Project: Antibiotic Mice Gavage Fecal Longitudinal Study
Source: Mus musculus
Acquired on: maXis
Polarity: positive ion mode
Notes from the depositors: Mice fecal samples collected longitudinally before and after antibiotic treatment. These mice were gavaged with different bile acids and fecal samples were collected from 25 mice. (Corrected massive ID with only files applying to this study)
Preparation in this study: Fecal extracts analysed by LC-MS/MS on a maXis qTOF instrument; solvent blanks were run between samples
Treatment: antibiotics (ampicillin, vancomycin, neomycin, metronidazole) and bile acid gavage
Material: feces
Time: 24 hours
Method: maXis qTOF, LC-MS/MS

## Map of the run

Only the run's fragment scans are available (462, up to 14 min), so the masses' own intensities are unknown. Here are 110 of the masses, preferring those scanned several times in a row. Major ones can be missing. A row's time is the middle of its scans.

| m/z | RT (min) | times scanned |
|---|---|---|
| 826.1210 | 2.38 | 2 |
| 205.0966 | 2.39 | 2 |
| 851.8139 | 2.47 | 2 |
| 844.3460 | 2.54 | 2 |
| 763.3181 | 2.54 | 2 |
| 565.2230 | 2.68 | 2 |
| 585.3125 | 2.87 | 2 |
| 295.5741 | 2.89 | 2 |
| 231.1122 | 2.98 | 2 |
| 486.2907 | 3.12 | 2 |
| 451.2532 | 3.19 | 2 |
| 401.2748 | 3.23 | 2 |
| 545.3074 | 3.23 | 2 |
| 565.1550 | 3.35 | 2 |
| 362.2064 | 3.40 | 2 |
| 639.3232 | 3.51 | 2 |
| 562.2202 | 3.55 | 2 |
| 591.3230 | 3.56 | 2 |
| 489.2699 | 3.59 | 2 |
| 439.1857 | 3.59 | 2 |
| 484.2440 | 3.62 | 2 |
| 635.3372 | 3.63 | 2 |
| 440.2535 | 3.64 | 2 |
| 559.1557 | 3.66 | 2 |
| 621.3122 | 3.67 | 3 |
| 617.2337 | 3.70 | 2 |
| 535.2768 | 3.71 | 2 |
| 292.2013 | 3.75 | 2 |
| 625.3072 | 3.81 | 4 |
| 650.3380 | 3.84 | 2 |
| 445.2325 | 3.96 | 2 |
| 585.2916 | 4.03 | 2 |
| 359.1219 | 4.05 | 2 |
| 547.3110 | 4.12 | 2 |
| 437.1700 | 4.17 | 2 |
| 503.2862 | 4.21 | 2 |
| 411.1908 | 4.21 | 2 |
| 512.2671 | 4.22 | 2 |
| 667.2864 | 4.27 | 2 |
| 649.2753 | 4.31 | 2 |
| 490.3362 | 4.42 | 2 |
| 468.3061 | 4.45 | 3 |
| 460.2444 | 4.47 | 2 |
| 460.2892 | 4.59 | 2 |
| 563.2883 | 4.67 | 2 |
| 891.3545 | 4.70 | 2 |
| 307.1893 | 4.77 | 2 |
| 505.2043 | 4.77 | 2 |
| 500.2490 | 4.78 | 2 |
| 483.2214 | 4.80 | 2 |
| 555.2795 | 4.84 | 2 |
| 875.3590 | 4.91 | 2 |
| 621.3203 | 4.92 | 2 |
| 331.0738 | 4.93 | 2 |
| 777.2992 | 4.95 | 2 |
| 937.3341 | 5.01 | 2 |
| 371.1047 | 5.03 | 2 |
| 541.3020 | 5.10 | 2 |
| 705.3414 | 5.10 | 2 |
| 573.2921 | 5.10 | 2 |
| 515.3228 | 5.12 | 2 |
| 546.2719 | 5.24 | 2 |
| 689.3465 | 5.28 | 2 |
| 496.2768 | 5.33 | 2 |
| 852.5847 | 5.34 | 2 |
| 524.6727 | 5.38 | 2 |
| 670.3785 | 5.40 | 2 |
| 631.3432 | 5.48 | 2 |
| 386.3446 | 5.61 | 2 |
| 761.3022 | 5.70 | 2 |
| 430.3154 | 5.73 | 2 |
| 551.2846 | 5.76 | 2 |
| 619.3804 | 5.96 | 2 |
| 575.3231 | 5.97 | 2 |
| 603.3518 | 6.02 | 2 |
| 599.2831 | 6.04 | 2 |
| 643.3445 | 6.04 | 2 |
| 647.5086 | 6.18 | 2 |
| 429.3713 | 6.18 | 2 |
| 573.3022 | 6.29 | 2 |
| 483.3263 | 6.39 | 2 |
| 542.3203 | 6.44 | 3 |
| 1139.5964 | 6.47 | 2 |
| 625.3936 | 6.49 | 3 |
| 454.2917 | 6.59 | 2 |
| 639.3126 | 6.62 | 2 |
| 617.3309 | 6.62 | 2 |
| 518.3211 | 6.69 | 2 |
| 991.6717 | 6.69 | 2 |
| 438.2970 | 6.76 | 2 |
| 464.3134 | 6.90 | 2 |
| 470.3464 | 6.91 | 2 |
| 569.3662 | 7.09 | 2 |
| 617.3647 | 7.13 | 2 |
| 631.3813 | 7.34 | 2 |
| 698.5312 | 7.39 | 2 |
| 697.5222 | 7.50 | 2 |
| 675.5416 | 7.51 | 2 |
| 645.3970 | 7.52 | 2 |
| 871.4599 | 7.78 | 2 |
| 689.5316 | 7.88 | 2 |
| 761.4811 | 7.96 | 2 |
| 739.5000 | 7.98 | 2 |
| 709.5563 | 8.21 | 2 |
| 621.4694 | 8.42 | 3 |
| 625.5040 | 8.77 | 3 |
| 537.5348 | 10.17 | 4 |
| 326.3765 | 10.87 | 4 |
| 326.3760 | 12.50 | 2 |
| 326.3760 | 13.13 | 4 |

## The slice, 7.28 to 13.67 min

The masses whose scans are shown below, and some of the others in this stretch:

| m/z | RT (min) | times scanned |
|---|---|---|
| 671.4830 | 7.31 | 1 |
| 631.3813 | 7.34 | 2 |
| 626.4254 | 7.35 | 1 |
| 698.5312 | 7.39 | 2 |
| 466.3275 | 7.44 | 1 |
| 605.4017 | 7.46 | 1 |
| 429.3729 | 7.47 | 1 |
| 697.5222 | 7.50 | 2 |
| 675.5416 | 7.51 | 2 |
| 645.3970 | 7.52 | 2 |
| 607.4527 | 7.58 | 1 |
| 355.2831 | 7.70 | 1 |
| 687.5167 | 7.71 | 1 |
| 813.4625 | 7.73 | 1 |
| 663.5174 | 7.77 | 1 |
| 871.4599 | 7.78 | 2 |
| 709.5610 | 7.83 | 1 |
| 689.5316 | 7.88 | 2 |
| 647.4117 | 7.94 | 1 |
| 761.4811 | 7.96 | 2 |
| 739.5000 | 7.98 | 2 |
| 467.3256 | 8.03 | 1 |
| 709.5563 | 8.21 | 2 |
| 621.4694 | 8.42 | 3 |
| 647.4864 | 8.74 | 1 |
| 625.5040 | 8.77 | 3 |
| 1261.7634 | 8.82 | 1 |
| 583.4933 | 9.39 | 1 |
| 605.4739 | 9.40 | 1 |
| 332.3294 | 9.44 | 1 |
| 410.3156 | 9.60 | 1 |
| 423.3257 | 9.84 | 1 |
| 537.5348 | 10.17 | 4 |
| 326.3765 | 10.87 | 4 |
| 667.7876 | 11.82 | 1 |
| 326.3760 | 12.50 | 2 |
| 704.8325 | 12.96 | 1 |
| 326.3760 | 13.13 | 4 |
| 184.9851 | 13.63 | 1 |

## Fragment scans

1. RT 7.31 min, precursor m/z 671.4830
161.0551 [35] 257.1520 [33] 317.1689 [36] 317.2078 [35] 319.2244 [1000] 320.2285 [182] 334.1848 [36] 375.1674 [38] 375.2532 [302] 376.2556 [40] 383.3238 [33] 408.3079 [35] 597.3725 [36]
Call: Ion formula probably C39H68NaO7+.
Fragment ions: 375.2532 = C23H35O4+; 319.2244 = C18H32NaO3+

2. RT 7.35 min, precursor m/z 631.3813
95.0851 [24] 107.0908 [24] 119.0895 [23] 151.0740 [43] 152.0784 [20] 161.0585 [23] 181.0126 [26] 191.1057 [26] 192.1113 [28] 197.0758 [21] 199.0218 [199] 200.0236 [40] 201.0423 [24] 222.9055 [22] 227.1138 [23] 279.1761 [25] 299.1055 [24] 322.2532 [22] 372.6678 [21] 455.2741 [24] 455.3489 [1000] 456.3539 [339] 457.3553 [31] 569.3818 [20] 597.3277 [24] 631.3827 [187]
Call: Likely formula C34H56O9 ([M+Na]+, ion C34H56NaO9+). Confidence 0.82.
Fragment ions: 631.3827 = precursor; 455.3489 = C28H48NaO3+ (C6H8O6 lost); 199.0218 = C6H8NaO6+; 151.0740 = C7H12NaO2+

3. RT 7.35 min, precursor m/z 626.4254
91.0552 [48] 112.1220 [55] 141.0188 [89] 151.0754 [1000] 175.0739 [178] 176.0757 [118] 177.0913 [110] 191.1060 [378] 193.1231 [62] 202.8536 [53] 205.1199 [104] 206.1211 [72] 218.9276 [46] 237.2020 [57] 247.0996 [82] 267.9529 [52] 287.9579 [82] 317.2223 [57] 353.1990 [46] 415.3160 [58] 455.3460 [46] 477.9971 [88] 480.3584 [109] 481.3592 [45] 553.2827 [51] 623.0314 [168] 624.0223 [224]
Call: Elutes with scan 2, and together they fit one molecule, C34H56O9, as [M+Na]+ there and [M+NH4]+ here. That would make the ion C34H60NO9+.
Fragment ions: 480.3584 = C32H48O3+•; 193.1231 = C12H17O2+; 191.1060 = C12H15O2+; 177.0913 = C11H13O2+; 151.0754 = C9H11O2+; 141.0188 = C6H5O4+; 91.0552 = C7H7+

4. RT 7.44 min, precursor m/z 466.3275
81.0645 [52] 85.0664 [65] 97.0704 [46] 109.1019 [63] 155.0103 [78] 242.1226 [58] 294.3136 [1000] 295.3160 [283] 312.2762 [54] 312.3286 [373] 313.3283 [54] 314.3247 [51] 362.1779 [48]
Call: Ion formula C23H49NO6P+; adduct and structure open. A better scan would help confirm this.

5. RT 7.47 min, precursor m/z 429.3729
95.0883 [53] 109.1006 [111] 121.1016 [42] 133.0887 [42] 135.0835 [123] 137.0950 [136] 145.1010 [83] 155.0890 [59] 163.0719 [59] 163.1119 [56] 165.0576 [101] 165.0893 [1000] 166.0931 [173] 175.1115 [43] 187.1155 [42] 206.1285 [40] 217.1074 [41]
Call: Ion formula probably C29H49O2+. A better scan would help confirm this. Some main peaks are unassigned, so the spectrum may be mixed.

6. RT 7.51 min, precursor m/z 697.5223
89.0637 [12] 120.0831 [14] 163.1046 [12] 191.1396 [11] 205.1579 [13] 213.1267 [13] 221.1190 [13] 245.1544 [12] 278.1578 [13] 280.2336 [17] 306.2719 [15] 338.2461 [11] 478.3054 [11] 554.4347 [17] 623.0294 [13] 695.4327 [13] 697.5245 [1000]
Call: Ion formula probably C37H75N2NaO6P+. This ion alone may not settle the call.

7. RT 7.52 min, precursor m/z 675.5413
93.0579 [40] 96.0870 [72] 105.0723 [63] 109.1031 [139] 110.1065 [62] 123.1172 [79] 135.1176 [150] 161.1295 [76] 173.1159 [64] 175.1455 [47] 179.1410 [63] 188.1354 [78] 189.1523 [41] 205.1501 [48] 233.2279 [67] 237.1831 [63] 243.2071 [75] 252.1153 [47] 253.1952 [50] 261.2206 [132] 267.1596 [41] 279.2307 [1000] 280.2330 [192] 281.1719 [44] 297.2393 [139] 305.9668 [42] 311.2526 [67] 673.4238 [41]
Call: Tentatively the lipid PE-Cer 35:1;O2 (C37H75N2O6P, [M+H]+). A better scan would help confirm this. Confidence 0.69.
Fragment ions: 279.2307 = C18H31O2+; 261.2206 = C18H29O+; 253.1952 = C19H25+; 243.2071 = C13H27N2O2+; 161.1295 = C7H17N2O2+; 135.1176 = C10H15+; 123.1172 = C9H15+

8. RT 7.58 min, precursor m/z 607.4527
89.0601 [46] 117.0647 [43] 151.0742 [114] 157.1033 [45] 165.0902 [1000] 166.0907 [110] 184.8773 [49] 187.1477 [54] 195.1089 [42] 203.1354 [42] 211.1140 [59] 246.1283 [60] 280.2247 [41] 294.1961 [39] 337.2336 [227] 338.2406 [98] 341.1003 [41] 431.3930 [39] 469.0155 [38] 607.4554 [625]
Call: Ion formula probably C34H64NaO7+. A better scan would help confirm this. Confidence 0.78.
Fragment ions: 607.4554 = precursor; 337.2336 = C18H34NaO4+; 187.1477 = C14H19+; 165.0902 = C10H13O2+

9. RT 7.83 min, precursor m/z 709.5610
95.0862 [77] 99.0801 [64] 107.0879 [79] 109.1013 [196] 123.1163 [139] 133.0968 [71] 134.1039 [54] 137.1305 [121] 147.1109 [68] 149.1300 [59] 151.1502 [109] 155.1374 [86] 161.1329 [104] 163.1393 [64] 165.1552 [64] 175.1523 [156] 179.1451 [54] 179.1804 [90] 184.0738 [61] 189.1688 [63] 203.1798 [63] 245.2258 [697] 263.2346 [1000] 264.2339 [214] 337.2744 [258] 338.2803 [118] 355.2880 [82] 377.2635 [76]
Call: Ion formula probably C42H77O8+. This ion alone may not settle the call.

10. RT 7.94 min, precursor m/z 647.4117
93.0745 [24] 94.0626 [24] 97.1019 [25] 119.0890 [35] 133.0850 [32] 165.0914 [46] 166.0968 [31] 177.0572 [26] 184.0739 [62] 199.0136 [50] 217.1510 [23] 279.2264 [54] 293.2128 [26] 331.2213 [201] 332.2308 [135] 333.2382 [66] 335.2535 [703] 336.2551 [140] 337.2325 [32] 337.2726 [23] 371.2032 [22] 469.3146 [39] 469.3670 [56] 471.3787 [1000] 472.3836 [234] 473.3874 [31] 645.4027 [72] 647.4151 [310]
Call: Ion formula probably C35H60NaO9+. A better scan would help confirm this.

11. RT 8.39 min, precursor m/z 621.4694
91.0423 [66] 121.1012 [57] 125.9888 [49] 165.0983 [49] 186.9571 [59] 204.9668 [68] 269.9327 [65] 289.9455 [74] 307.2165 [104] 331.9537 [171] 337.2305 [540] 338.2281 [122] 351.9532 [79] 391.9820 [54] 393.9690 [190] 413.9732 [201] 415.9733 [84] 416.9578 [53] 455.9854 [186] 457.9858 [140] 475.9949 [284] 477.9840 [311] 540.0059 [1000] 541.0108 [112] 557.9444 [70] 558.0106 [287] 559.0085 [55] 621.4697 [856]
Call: Ion formula probably C35H66NaO7+. A better scan would help confirm this. Some main peaks are unassigned, so the spectrum may be mixed.

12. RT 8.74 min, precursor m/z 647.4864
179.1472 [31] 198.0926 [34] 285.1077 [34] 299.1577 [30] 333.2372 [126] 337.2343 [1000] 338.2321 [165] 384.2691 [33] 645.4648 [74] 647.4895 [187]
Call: Ion formula probably C37H68NaO7+. This ion alone may not settle the call. Confidence 0.70.
Fragment ions: 647.4895 = precursor; 337.2343 = C18H34NaO4+

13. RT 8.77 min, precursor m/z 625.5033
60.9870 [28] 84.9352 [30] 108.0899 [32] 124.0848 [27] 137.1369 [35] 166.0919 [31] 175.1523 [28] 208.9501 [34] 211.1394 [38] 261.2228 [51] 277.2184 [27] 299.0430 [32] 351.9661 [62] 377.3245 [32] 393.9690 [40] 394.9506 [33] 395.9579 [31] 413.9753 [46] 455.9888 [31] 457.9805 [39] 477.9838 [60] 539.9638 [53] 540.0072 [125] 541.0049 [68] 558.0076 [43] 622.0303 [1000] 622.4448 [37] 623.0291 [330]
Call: Ion formula probably C37H69O7+. This ion alone may not settle the call. Some main peaks are unassigned, so the spectrum may be mixed.

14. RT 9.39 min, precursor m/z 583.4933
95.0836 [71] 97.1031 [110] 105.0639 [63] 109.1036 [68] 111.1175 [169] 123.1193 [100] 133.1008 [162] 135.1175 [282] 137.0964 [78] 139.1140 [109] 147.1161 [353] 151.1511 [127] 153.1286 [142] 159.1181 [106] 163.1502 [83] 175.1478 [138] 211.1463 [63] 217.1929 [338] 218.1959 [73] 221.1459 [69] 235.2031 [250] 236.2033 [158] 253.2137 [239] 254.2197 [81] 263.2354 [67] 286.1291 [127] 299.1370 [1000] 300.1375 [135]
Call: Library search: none. No formula scored well. By mass alone: 147.1161 C11H15+, 137.0964 C9H13O+, 135.1175 C10H15+, 133.1008 C10H13+, 111.1175 C8H15+.

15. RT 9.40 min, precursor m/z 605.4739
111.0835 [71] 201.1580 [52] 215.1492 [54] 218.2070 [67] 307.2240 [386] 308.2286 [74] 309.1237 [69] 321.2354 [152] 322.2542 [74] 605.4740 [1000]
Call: Ion formula probably C35H66NaO6+. A better scan would help confirm this.

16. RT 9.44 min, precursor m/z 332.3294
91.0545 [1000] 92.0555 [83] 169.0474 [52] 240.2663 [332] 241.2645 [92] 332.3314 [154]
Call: Tentatively Benzyl-dimethyl-tetradecylammonium, CCCCCCCCCCCCCC[N+](C)(C)Cc1ccccc1 or a related isomer (C23H42N, [M]+). Confidence 0.58. Likely class: Benzene and substituted derivatives.
Fragment ions: 332.3314 = precursor; 91.0545 = C7H7+

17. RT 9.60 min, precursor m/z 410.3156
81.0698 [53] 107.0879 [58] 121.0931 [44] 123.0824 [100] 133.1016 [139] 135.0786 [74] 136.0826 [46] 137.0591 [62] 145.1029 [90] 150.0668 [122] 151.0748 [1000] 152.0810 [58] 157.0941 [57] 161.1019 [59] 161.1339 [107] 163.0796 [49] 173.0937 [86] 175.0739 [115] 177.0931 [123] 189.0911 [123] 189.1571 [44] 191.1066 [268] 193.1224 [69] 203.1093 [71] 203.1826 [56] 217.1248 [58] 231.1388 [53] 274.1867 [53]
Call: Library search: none. No formula scored well. By mass alone: 133.1016 C10H13+, 81.0698 C6H9+.

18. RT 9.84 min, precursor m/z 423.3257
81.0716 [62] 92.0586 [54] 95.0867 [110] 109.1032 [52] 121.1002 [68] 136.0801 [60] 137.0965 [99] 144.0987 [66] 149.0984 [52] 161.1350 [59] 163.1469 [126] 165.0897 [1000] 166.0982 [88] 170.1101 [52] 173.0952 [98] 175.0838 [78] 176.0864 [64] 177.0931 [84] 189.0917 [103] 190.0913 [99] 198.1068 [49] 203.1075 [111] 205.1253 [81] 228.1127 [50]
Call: Ion formula C29H43O2+; adduct and structure open. A better scan would help confirm this.

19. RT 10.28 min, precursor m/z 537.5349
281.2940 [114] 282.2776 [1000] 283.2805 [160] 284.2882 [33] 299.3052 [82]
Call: Ion formula C34H69N2O2+; adduct and structure open. A better scan would help confirm this.

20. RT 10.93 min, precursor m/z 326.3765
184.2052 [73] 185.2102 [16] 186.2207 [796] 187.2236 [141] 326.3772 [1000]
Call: Ion formula probably C22H48N+. A better scan would help confirm this.

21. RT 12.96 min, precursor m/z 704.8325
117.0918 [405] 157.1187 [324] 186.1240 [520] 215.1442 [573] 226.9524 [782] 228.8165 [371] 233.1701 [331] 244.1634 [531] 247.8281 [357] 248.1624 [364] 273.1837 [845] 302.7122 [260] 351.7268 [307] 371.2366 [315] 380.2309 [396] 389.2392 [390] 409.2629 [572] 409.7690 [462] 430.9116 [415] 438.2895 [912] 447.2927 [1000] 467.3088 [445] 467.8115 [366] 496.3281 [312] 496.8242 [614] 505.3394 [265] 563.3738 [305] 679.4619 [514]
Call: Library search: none. No formula scored well. By mass alone: 117.0918 C6H13O2+.

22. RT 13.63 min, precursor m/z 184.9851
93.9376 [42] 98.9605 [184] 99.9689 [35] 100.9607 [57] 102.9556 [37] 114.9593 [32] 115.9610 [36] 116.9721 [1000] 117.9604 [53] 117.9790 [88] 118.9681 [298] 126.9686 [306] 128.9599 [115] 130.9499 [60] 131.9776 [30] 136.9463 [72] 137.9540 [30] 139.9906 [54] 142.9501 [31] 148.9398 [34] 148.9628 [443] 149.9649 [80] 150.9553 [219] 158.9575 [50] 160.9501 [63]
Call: Likely inorganic or metal-containing ion. Confidence 0.80.

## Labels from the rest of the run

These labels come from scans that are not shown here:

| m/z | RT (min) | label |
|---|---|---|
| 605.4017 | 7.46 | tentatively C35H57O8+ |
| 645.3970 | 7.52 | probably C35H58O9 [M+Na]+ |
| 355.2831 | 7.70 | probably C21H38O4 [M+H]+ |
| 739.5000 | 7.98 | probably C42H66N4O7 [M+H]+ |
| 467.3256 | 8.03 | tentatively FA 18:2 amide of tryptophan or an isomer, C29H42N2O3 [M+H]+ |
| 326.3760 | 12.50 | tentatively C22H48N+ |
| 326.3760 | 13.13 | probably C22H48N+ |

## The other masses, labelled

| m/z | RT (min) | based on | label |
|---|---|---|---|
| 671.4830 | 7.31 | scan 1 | tentatively C39H68NaO7+ |
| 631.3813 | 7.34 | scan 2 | probably C34H56O9 [M+Na]+ |
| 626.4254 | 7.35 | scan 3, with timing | probably [M+NH4]+ of the molecule that gives 631.3813 (C34H56O9) |
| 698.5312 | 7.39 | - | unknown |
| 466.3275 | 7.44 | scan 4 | probably C23H49NO6P+ |
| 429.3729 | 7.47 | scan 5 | tentatively C29H49O2+ (the spectrum may be mixed) |
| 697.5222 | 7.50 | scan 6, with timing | probably [M+Na]+ of the molecule that gives 675.5416 (tentatively PE-Cer 35:1;O2) |
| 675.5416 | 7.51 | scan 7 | tentatively PE-Cer 35:1;O2, C37H75N2O6P [M+H]+ |
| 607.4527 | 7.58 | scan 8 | tentatively C34H64NaO7+ |
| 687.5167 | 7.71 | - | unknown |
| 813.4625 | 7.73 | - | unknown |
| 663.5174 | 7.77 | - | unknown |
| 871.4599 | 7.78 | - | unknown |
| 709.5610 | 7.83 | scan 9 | tentatively C42H77O8+ |
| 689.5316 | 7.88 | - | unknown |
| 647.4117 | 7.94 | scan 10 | tentatively C35H60NaO9+ |
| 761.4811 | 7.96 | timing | probably [M+Na]+ of the molecule that gives 739.5000 (C42H66N4O7) |
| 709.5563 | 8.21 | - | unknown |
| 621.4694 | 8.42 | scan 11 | tentatively C35H66NaO7+ (the spectrum may be mixed) |
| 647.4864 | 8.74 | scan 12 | tentatively C37H68NaO7+ |
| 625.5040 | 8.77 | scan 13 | tentatively C37H69O7+ (the spectrum may be mixed) |
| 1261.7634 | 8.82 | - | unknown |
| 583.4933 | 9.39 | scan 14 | unknown |
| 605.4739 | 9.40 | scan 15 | tentatively C35H66NaO6+ |
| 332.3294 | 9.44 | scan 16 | tentatively Benzyl-dimethyl-tetradecylammonium or an isomer, C23H42N [M]+, usually a lab contaminant |
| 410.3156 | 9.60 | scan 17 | unknown |
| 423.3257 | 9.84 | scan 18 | probably C29H43O2+ |
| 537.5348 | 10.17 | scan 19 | probably C34H69N2O2+ |
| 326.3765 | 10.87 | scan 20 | tentatively C22H48N+ |
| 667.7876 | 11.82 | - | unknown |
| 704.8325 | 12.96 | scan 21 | unknown |
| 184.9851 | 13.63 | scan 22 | probably an inorganic or metal-containing ion |

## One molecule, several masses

- At 7.34 min, 2 masses probably come from one molecule, C34H56O9: 631.3813 [M+Na]+ and 626.4254 [M+NH4]+.
- At 7.51 min, 2 masses probably come from one molecule, tentatively PE-Cer 35:1;O2 (C37H75N2O6P): 675.5416 [M+H]+ and 697.5222 [M+Na]+.
- At 7.98 min, 2 masses probably come from one molecule, C42H66N4O7: 739.5000 [M+H]+ and 761.4811 [M+Na]+.